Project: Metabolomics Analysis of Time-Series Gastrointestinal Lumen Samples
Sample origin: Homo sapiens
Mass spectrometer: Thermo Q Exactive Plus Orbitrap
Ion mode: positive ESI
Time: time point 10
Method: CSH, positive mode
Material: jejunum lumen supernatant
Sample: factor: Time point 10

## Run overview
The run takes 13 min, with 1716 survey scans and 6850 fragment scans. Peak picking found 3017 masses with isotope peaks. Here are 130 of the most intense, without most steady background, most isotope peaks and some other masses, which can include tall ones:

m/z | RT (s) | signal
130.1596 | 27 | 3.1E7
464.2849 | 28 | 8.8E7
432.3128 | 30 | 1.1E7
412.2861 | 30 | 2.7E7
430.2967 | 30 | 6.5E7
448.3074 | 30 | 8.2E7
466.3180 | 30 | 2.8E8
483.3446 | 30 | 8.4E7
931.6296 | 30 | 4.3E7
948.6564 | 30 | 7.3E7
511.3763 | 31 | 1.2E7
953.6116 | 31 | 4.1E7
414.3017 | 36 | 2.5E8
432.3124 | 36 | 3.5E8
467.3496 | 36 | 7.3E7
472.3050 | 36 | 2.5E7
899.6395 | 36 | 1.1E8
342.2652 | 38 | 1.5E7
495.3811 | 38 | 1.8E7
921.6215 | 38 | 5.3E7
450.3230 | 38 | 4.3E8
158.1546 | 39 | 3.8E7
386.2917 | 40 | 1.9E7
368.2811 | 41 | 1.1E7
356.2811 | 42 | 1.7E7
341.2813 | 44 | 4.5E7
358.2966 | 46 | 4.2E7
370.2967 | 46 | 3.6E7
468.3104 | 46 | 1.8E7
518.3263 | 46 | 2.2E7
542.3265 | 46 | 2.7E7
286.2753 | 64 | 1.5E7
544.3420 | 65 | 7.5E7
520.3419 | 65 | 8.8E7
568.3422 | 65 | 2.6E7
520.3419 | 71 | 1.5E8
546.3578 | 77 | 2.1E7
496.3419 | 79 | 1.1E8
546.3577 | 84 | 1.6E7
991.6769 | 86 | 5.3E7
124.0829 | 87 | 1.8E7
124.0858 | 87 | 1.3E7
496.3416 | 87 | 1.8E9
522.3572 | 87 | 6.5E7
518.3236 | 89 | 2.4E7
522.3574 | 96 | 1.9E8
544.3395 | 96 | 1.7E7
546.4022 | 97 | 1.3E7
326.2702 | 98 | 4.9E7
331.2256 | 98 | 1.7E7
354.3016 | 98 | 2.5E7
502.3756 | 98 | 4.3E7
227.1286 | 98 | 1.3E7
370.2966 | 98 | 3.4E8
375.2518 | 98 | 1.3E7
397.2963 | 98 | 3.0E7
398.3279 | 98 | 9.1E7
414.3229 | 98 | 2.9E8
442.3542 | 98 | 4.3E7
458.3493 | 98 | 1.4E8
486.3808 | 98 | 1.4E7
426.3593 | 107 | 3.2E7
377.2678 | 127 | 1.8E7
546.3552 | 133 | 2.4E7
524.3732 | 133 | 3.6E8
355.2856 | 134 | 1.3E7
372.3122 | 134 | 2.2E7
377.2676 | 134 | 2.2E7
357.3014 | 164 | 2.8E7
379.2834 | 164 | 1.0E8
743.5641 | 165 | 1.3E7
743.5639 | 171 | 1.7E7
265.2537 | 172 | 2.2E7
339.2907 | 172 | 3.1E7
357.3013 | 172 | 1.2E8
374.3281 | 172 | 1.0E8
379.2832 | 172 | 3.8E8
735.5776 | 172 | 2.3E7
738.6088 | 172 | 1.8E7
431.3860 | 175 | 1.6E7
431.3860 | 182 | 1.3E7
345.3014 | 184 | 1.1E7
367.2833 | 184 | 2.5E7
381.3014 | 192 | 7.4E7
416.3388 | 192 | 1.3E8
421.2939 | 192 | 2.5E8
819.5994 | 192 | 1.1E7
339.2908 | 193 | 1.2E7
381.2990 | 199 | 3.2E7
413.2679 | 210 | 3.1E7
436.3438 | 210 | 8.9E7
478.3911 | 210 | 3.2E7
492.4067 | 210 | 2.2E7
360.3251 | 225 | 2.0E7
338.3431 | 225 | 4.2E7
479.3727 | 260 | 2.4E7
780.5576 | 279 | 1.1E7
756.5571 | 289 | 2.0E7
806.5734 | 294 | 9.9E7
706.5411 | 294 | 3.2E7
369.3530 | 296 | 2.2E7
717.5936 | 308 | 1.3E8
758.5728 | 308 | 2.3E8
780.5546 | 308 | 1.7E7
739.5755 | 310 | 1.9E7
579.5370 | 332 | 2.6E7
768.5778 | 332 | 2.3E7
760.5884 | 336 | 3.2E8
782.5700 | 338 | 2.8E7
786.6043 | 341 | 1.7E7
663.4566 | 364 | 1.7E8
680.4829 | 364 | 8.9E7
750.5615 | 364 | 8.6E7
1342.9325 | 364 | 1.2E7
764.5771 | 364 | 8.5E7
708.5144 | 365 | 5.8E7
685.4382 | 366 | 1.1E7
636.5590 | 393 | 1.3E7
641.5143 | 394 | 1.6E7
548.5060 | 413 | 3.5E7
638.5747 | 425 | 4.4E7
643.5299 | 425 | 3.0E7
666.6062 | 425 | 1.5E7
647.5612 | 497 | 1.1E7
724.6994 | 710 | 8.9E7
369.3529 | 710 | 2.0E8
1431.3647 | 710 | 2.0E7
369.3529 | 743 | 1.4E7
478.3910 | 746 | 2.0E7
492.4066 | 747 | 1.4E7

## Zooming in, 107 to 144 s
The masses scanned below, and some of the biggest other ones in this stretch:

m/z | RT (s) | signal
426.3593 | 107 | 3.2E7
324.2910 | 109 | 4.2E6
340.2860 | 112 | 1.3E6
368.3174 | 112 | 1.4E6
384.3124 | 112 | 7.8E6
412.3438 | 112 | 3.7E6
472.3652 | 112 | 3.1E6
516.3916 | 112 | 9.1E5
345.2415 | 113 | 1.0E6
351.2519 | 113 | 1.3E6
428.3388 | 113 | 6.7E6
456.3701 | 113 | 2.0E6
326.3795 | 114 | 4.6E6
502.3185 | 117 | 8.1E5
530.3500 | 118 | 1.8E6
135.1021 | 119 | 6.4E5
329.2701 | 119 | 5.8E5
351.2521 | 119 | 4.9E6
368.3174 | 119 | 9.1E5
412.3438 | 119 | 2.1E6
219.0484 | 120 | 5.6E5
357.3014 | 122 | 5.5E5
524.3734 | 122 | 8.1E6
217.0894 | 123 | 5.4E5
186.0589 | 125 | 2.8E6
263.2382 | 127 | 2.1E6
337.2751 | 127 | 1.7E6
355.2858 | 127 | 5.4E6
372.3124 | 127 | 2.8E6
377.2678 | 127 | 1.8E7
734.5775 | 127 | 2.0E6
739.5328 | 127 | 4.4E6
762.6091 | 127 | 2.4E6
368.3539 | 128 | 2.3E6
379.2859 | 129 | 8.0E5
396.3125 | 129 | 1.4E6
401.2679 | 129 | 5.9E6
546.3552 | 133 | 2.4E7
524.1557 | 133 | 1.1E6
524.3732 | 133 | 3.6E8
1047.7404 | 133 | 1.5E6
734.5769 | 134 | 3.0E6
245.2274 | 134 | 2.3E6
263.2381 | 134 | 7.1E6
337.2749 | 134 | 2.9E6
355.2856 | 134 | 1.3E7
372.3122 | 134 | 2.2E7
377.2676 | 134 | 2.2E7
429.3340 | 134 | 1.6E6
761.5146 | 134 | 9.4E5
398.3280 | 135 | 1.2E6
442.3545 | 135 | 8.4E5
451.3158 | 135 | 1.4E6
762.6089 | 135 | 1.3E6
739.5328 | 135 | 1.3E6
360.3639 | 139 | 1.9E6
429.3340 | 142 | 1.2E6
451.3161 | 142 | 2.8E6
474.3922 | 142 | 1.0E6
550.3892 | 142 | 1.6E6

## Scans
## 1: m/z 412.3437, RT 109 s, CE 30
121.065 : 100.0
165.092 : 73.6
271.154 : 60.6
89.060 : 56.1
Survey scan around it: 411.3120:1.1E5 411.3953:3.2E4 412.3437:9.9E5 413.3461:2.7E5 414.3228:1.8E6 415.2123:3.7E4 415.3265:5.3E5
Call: Ion C24H46NO4+, likely [M+NH4]+ of C24H42O4; structure open. Confidence 0.77.
Candidates for C24H42O4 [M+NH4]+, with the chance of each:
2-[2-(2-dodecoxyethoxy)ethoxy]ethoxybenzene, CCCCCCCCCCCCOCCOCCOCCOc1ccccc1 0.42
2-[2-[2-(4-dodecylphenoxy)ethoxy]ethoxy]ethanol, CCCCCCCCCCCCc1ccc(OCCOCCOCCO)cc1 0.05
other 0.53
Fragment ions:
121.065: C8H9O+
165.092: C10H13O2+

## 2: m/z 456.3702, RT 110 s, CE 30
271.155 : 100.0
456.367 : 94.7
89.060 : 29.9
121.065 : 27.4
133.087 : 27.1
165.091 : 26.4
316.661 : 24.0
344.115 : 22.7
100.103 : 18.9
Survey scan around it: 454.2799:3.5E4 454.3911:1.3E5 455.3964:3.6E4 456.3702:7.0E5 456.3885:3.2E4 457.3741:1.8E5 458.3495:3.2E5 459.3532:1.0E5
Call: By mass alone: 133.087 C6H13O3+, 121.065 C8H9O+, 89.060 C4H9O2+. Often a marker: 133.087 (polyethylene glycol unit), 89.060 (polyethylene glycol unit); isomers are possible. No formula scored well. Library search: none.

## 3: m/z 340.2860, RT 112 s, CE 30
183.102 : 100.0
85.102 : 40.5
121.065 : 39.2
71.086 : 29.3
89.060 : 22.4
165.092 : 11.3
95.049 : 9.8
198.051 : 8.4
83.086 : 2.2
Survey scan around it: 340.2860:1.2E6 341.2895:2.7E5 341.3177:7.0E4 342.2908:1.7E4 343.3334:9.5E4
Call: Ion C20H38NO3+, likely [M+NH4]+ of C20H34O3; structure open. Confidence 0.96.
Fragment ions:
71.086: C5H11+
85.102: C6H13+
95.049: C6H7O+
121.065: C8H9O+
165.092: C10H13O2+
183.102: C10H15O3+ (loss of C10H23N)

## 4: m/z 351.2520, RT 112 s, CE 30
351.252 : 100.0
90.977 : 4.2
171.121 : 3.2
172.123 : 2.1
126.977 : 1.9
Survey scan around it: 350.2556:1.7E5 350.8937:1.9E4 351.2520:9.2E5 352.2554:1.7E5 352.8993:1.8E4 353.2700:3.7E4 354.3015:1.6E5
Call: Composition C19H36NaO4+; not identified further. Another ion of the same compound would help confirm this.

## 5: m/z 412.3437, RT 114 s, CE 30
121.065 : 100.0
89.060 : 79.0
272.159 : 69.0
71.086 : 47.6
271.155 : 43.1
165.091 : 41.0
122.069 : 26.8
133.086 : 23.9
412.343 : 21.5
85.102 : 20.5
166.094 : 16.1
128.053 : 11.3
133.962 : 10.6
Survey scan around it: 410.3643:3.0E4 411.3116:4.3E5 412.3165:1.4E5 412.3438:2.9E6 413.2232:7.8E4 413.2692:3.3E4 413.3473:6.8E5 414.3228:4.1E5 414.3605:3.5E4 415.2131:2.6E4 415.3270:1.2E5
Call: Ion C24H46NO4+, likely [M+NH4]+ of C24H42O4; structure open. Confidence 0.84. Likely class: Phenol ethers.
Candidates for C24H42O4 [M+NH4]+, with the chance of each:
2-[2-(2-dodecoxyethoxy)ethoxy]ethoxybenzene, CCCCCCCCCCCCOCCOCCOCCOc1ccccc1 0.48
2-[2-[2-(4-dodecylphenoxy)ethoxy]ethoxy]ethanol, CCCCCCCCCCCCc1ccc(OCCOCCOCCO)cc1 0.18
other 0.34
Fragment ions:
71.086: C5H11+
85.102: C6H13+
121.065: C8H9O+
165.091: C10H13O2+
412.343: precursor

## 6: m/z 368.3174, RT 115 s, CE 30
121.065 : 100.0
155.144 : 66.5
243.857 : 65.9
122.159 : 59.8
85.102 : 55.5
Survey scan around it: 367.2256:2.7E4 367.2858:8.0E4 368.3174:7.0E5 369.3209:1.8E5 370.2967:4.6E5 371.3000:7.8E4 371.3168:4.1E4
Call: Best ion formula, uncertain: C22H42NO3+. Confidence 0.79.
Fragment ions:
85.102: C6H13+
121.065: C8H9O+
155.144: C10H19O+

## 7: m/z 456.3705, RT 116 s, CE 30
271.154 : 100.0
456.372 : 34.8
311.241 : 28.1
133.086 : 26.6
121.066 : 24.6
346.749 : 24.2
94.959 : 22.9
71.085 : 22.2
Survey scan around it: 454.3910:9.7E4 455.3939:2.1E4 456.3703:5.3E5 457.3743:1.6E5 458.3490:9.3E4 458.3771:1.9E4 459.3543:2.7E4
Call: Ion C26H50NO5+, likely [M+NH4]+ of C26H46O5; structure open. This scan alone may not settle the call. Confidence 0.79.
Candidates for C26H46O5 [M+NH4]+, with the chance of each:
2-[2-[2-(2-dodecoxyethoxy)ethoxy]ethoxy]ethoxybenzene, CCCCCCCCCCCCOCCOCCOCCOCCOc1ccccc1 0.41
other 0.59
Fragment ions:
71.085: C5H11+
121.066: C8H9O+
271.154: C14H23O5+ (loss of C12H27N)
456.372: precursor

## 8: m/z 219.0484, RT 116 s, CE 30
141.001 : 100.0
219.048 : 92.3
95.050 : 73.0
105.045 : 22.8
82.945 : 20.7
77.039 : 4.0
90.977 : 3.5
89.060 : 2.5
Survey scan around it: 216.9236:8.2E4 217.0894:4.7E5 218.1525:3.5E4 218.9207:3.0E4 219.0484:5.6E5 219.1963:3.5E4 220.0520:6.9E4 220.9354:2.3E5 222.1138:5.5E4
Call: [M+H]+ of C12H10O2S, probably Diphenylsulfone, O=S(=O)(c1ccccc1)c1ccccc1. Confidence 0.88. Likely class: Benzene and substituted derivatives.
Candidates for C12H10O2S [M+H]+, with the chance of each:
Diphenylsulfone, O=S(=O)(c1ccccc1)c1ccccc1 0.88
other 0.12
Fragment ions:
95.050: C6H7O+ (loss of C6H4OS)
141.001: C6H5O2S+ (loss of C6H6)
219.048: precursor

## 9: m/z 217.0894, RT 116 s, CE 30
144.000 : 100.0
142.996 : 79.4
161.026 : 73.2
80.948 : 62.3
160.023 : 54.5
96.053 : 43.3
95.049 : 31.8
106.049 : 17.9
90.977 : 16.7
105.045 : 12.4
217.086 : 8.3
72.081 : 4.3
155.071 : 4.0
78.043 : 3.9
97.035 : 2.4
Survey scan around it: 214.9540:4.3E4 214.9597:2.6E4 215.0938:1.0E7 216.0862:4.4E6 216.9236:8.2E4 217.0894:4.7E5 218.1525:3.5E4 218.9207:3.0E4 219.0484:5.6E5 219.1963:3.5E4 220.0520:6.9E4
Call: Losses from the precursor: C4H8 to 161.026. By mass alone: 95.049 C6H7O+. No formula scored well. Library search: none.

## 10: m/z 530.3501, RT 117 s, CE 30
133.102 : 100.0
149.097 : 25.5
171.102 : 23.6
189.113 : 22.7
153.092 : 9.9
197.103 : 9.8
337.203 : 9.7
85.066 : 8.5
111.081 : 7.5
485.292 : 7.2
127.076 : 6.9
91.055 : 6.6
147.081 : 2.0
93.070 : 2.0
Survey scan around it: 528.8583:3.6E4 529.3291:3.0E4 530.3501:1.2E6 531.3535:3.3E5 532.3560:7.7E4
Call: Composition C31H48NO6+; not identified further. Confidence 0.97.
Fragment ions:
85.066: C5H9O+
91.055: C7H7+
111.081: C7H11O+
127.076: C7H11O2+
133.102: C10H13+
149.097: C10H13O+
153.092: C9H13O2+
171.102: C9H15O3+
189.113: C9H17O4+
197.103: C7H17O6+
485.292: C29H41O6+ (loss of C2H7N)

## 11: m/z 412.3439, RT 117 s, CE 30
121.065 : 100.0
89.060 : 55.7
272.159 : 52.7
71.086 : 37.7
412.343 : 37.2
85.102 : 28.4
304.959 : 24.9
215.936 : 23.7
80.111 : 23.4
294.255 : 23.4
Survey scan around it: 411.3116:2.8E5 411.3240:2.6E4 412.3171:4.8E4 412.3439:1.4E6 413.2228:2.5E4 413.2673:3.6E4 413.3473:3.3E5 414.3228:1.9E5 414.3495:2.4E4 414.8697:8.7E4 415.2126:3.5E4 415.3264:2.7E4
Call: Ion C24H46NO4+, likely [M+NH4]+ of C24H42O4; structure open. Confidence 0.78.
Candidates for C24H42O4 [M+NH4]+, with the chance of each:
2-[2-(2-dodecoxyethoxy)ethoxy]ethoxybenzene, CCCCCCCCCCCCOCCOCCOCCOc1ccccc1 0.48
2-[2-[2-(4-dodecylphenoxy)ethoxy]ethoxy]ethanol, CCCCCCCCCCCCc1ccc(OCCOCCOCCO)cc1 0.18
other 0.34
Fragment ions:
71.086: C5H11+
85.102: C6H13+
121.065: C8H9O+
412.343: precursor

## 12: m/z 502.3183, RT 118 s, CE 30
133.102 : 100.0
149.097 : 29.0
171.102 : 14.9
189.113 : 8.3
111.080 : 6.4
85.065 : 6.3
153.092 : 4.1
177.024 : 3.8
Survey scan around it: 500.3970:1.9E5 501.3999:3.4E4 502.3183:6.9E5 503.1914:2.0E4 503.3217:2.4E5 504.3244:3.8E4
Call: [M+NH4]+ of C29H40O6; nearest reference CCCc1ccc(C2OC(C(O)CO)C3OC(c4ccc(CCC)cc4)OC(CCC)C3O2)cc1, or a close isomer.
Fragment ions:
85.065: C5H9O+
133.102: C10H13+
149.097: C10H13O+
153.092: C9H13O2+
171.102: C9H15O3+
189.113: C9H17O4+

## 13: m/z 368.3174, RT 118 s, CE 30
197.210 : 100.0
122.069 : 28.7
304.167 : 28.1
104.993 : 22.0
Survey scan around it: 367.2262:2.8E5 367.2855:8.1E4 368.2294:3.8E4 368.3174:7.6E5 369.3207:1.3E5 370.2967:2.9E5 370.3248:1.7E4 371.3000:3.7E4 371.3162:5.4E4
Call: Best ion formula, uncertain: C22H42NO3+. This scan alone may not settle the call. Much of the strong signal is not assigned to this ion.

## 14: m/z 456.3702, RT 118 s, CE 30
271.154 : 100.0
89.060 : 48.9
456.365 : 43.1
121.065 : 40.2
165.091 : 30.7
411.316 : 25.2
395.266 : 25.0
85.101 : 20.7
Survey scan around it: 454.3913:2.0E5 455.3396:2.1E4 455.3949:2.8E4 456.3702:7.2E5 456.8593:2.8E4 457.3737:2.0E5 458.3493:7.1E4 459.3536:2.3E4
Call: Ion C26H50NO5+, likely [M+NH4]+ of C26H46O5; structure open.

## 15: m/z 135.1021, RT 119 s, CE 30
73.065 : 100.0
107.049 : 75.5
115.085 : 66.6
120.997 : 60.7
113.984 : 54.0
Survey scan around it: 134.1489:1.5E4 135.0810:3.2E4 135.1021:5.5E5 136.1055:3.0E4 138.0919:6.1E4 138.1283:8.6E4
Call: Ion C6H15O3+, likely [M+H]+ of C6H14O3; structure open. Much of the strong signal is not assigned to this ion.

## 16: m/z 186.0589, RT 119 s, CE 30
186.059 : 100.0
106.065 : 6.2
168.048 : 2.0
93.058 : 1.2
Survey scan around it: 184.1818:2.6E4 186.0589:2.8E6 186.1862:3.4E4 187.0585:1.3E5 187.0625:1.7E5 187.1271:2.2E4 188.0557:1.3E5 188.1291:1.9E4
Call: Best ion formula, uncertain: C8H12NO2S+. The call may need more than this one scan. Confidence 0.82.
Fragment ions:
93.058: C6H7N+•
106.065: C7H8N+ (loss of CH4O2S)
168.048: C8H10NOS+ (loss of H2O)
186.059: precursor

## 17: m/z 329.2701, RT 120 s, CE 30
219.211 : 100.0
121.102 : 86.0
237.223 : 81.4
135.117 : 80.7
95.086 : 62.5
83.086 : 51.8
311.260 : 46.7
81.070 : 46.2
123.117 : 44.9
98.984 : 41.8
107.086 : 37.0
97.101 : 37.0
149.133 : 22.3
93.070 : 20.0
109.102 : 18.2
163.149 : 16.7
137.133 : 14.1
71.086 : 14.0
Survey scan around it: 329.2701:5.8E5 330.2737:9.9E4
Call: Ion C19H37O4+, likely [M+H]+ of C19H36O4; structure open. Confidence 0.97. Likely class: Glycerolipids.
Fragment ions:
71.086: C5H11+
81.070: C6H9+
83.086: C6H11+
93.070: C7H9+
95.086: C7H11+
97.101: C7H13+
107.086: C8H11+
109.102: C8H13+
121.102: C9H13+
123.117: C9H15+
135.117: C10H15+
137.133: C10H17+ (loss of C9H20O4)
149.133: C11H17+
163.149: C12H19+
219.211: C16H27+
237.223: C16H29O+ (loss of C3H8O3)
311.260: C19H35O3+ (loss of H2O)

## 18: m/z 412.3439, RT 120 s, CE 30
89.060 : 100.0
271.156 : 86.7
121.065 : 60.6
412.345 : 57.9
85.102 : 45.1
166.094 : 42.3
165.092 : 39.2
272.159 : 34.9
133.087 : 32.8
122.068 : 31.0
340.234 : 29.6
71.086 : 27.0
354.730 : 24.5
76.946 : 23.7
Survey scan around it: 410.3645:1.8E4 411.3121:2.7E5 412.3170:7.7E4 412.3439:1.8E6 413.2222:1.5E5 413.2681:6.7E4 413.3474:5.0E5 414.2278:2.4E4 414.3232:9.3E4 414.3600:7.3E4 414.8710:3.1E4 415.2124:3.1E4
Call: Ion C24H46NO4+, likely [M+NH4]+ of C24H42O4; structure open. Confidence 0.83.
Candidates for C24H42O4 [M+NH4]+, with the chance of each:
2-[2-(2-dodecoxyethoxy)ethoxy]ethoxybenzene, CCCCCCCCCCCCOCCOCCOCCOc1ccccc1 0.48
2-[2-[2-(4-dodecylphenoxy)ethoxy]ethoxy]ethanol, CCCCCCCCCCCCc1ccc(OCCOCCOCCO)cc1 0.18
other 0.34
Fragment ions:
71.086: C5H11+
85.102: C6H13+
121.065: C8H9O+
165.092: C10H13O2+
412.345: precursor

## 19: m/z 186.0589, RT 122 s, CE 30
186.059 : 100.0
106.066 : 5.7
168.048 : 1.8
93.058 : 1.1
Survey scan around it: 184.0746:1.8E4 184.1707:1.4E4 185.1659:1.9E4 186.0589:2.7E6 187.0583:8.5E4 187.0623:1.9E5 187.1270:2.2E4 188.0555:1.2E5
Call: Best ion formula, uncertain: C8H12NO2S+. The call may need more than this one scan. Confidence 0.81.
Fragment ions:
93.058: C6H7N+•
106.066: C7H8N+ (loss of CH4O2S)
168.048: C8H10NOS+ (loss of H2O)
186.059: precursor

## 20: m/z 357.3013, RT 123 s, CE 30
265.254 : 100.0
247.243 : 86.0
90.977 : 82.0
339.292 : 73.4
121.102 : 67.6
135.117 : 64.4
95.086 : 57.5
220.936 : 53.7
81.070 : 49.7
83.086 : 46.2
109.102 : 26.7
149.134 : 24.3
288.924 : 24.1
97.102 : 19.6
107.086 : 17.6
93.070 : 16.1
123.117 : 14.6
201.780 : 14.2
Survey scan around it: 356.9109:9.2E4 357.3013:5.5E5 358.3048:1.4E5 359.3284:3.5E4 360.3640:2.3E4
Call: [M+H]+ of MG 18:1, C21H40O4. Confidence 0.93.
Fragment ions:
81.070: C6H9+
83.086: C6H11+
93.070: C7H9+
95.086: C7H11+
97.102: C7H13+
107.086: C8H11+
109.102: C8H13+
121.102: C9H13+
123.117: C9H15+
135.117: C10H15+
149.134: C11H17+
247.243: C18H31+
265.254: C18H33O+ (loss of C3H8O3)

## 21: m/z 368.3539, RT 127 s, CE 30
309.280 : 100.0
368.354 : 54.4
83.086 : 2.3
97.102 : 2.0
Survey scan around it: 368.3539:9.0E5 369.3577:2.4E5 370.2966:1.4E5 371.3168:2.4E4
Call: Composition C23H46NO2+; not identified further. Confidence 0.99.
Fragment ions:
309.280: C20H37O2+ (loss of C3H9N)
368.354: precursor

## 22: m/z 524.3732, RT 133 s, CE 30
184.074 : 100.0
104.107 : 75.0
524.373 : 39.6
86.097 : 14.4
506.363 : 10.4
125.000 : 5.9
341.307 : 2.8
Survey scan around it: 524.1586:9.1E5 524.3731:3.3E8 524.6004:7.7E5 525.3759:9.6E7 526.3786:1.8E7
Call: [M+H]+ of LPC 18:0, C26H54NO7P (rule-based lipid annotation).
Fragment ions:
86.097: C5H12N+
104.107: C5H14NO+
125.000: C2H6O4P+
184.074: C5H15NO4P+
506.363: C26H53NO6P+ (loss of H2O)
524.373: precursor

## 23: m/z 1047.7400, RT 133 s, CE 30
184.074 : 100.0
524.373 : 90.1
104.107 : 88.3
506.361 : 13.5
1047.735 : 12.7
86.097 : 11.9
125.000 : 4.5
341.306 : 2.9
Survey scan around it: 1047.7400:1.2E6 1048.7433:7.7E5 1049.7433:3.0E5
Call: Elutes with scan 22, and the two masses fit one molecule, C26H54NO7P, as [M+H]+ there and [2M+H]+ here. That would make the ion C52H109N2O14P2+.
Fragment ions:
86.097: C5H12N+
104.107: C5H14NO+
125.000: C2H6O4P+
184.074: C5H15NO4P+
506.361: C26H53NO6P+
1047.735: precursor

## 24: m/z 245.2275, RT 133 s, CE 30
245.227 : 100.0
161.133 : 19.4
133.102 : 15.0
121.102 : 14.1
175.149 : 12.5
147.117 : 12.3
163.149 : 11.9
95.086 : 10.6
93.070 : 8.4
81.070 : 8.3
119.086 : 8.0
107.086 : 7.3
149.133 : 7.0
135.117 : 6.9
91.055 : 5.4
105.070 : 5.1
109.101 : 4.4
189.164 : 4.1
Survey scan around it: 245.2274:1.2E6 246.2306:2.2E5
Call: Composition C18H29+; not identified further. Confidence 1.00.
Fragment ions:
81.070: C6H9+ (loss of C12H20)
91.055: C7H7+ (loss of C11H22)
93.070: C7H9+ (loss of C11H20)
95.086: C7H11+ (loss of C11H18)
105.070: C8H9+ (loss of C10H20)
107.086: C8H11+ (loss of C10H18)
109.101: C8H13+ (loss of C10H16)
119.086: C9H11+ (loss of C9H18)
121.102: C9H13+ (loss of C9H16)
133.102: C10H13+ (loss of C8H16)
135.117: C10H15+ (loss of C8H14)
147.117: C11H15+ (loss of C7H14)
149.133: C11H17+ (loss of C7H12)
161.133: C12H17+ (loss of C6H12)
163.149: C12H19+ (loss of C6H10)
175.149: C13H19+ (loss of C5H10)
189.164: C14H21+ (loss of C4H8)
245.227: precursor

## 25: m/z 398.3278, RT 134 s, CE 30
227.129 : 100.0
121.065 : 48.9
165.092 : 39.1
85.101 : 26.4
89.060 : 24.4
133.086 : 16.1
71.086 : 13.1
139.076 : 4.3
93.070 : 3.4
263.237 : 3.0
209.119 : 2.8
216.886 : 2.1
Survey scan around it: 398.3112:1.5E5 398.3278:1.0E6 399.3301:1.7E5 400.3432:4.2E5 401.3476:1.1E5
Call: Ion C23H44NO4+, likely [M+NH4]+ of C23H40O4; structure open. Confidence 0.92.
Fragment ions:
71.086: C5H11+
85.101: C6H13+
121.065: C8H9O+
139.076: C8H11O2+
165.092: C10H13O2+
227.129: C12H19O4+ (loss of C11H25N)

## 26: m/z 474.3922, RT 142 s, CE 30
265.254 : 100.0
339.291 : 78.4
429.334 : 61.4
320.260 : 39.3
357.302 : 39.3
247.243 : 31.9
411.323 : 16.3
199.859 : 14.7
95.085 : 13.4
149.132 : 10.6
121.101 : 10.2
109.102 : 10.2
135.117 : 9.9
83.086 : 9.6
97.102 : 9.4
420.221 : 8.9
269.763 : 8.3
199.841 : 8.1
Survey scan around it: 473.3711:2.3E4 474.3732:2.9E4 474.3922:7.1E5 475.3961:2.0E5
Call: Losses from the precursor: C2H7N to 429.334. Tentative formulas, best first: C25H52N3O5+ 0.60. Top candidate: [M+H]+ of C25H51N3O5. Under C25H52N3O5+: fragment formulas: 429.334 C23H45N2O5+, 411.323 C23H43N2O4+, 357.302 C21H41O4+, 339.291 C21H39O3+, 265.254 C18H33O+, 247.243 C18H31+, 149.132 C11H17+, 135.117 C10H15+, 121.101 C9H13+, 109.102 C8H13+, 97.102 C7H13+, 95.085 C7H11+, 83.086 C6H11+. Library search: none.

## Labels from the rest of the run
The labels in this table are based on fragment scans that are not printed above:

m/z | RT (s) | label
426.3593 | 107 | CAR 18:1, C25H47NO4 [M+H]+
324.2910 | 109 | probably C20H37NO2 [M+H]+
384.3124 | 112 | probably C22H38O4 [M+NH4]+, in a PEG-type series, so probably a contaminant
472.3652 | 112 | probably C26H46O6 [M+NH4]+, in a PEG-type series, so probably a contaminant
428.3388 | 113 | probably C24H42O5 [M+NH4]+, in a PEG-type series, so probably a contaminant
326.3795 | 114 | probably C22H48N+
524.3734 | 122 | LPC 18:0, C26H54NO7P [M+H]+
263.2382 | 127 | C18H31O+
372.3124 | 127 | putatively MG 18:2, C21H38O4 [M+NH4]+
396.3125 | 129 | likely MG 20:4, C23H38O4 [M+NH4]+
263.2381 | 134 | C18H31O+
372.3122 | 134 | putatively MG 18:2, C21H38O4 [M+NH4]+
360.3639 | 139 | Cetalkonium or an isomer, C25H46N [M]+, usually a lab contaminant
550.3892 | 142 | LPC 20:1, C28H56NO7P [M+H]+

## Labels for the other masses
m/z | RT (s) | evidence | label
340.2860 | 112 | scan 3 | probably C20H34O3 [M+NH4]+, in a PEG-type series, so probably a contaminant
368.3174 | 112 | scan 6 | tentatively C22H42NO3+
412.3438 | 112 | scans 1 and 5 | probably C24H42O4 [M+NH4]+
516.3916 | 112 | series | probably an ethoxylated polymer, one of a series 44.026 Da apart in neutral mass
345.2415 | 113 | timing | probably [M+Na]+ of the molecule that gives 340.2860 (C20H34O3), in a PEG-type series, so probably a contaminant
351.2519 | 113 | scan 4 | probably C19H36NaO4+
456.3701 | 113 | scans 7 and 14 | probably C26H46O5 [M+NH4]+
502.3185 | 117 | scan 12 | tentatively CCCc1ccc(C2OC(C(O)CO)C3OC(c4ccc(CCC)cc4)OC(CCC)C3O2)cc1 or an isomer, C29H40O6 [M+NH4]+
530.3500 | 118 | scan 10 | C31H48NO6+
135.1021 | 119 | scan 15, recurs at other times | probably C6H14O3 [M+H]+ (the spectrum may be mixed) (perhaps background, or a peak's tail)
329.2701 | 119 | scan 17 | probably C19H36O4 [M+H]+
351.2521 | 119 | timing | probably [M+Na]+ of the molecule that gives 329.2701 (C19H36O4)
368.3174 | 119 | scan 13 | tentatively C22H42NO3+ (the spectrum may be mixed)
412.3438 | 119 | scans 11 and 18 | probably C24H42O4 [M+NH4]+
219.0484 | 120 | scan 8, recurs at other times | likely Diphenylsulfone, C12H10O2S [M+H]+, usually a lab contaminant (perhaps background, or a peak's tail)
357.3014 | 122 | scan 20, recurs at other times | MG 18:1, C21H40O4 [M+H]+ (perhaps background, or a peak's tail)
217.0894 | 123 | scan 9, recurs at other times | unlabelled (perhaps background, or a peak's tail)
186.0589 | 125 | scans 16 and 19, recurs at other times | tentatively C8H12NO2S+ (perhaps background, or a peak's tail)
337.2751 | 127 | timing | probably [M+H-H2O]+ of the molecule that gives 372.3124 (putatively MG 18:2)
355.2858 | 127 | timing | probably [M+H]+ of the molecule that gives 372.3124 (putatively MG 18:2)
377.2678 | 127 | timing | probably [M+Na]+ of the molecule that gives 372.3124 (putatively MG 18:2)
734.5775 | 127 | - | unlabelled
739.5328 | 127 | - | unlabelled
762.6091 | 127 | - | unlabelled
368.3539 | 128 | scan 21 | C23H46NO2+
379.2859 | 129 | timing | probably [M+H]+ of the molecule that gives 396.3125 (likely MG 20:4)
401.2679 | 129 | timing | probably [M+Na]+ of the molecule that gives 396.3125 (likely MG 20:4)
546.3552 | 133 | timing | probably [M+Na]+ of the molecule that gives 524.3732 (LPC 18:0)
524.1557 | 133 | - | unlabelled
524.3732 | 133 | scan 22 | LPC 18:0, C26H54NO7P [M+H]+
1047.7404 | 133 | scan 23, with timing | probably [2M+H]+ of the molecule that gives 524.3732 (LPC 18:0)
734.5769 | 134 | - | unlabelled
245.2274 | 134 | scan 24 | C18H29+
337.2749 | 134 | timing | probably [M+H-H2O]+ of the molecule that gives 372.3122 (putatively MG 18:2)
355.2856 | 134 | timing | probably [M+H]+ of the molecule that gives 372.3122 (putatively MG 18:2)
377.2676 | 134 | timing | probably [M+Na]+ of the molecule that gives 372.3122 (putatively MG 18:2)
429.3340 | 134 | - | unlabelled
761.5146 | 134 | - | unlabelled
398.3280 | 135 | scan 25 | probably C23H40O4 [M+NH4]+
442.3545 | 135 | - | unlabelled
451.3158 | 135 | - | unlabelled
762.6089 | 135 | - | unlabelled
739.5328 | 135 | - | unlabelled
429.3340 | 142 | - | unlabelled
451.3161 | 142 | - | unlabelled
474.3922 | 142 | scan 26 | unlabelled

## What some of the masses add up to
- At 112 s, 2 masses probably come from one molecule, C20H34O3, in a PEG-type series, so probably a contaminant: 340.2860 [M+NH4]+ and 345.2415 [M+Na]+.
- At 119 s, 2 masses probably come from one molecule, C19H36O4: 329.2701 [M+H]+ and 351.2521 [M+Na]+.
- At 127 s, 4 masses probably come from one molecule, putatively MG 18:2 (C21H38O4): 372.3124 [M+NH4]+, 355.2858 [M+H]+, 377.2678 [M+Na]+ and 337.2751 [M+H-H2O]+.
- At 129 s, 3 masses probably come from one molecule, likely MG 20:4 (C23H38O4): 396.3125 [M+NH4]+, 379.2859 [M+H]+ and 401.2679 [M+Na]+.
- At 133 s, 3 masses probably come from one molecule, LPC 18:0 (C26H54NO7P): 524.3732 [M+H]+, 546.3552 [M+Na]+ and 1047.7404 [2M+H]+.
- At 134 s, 4 masses probably come from one molecule, putatively MG 18:2 (C21H38O4): 372.3122 [M+NH4]+, 355.2856 [M+H]+, 377.2676 [M+Na]+ and 337.2749 [M+H-H2O]+.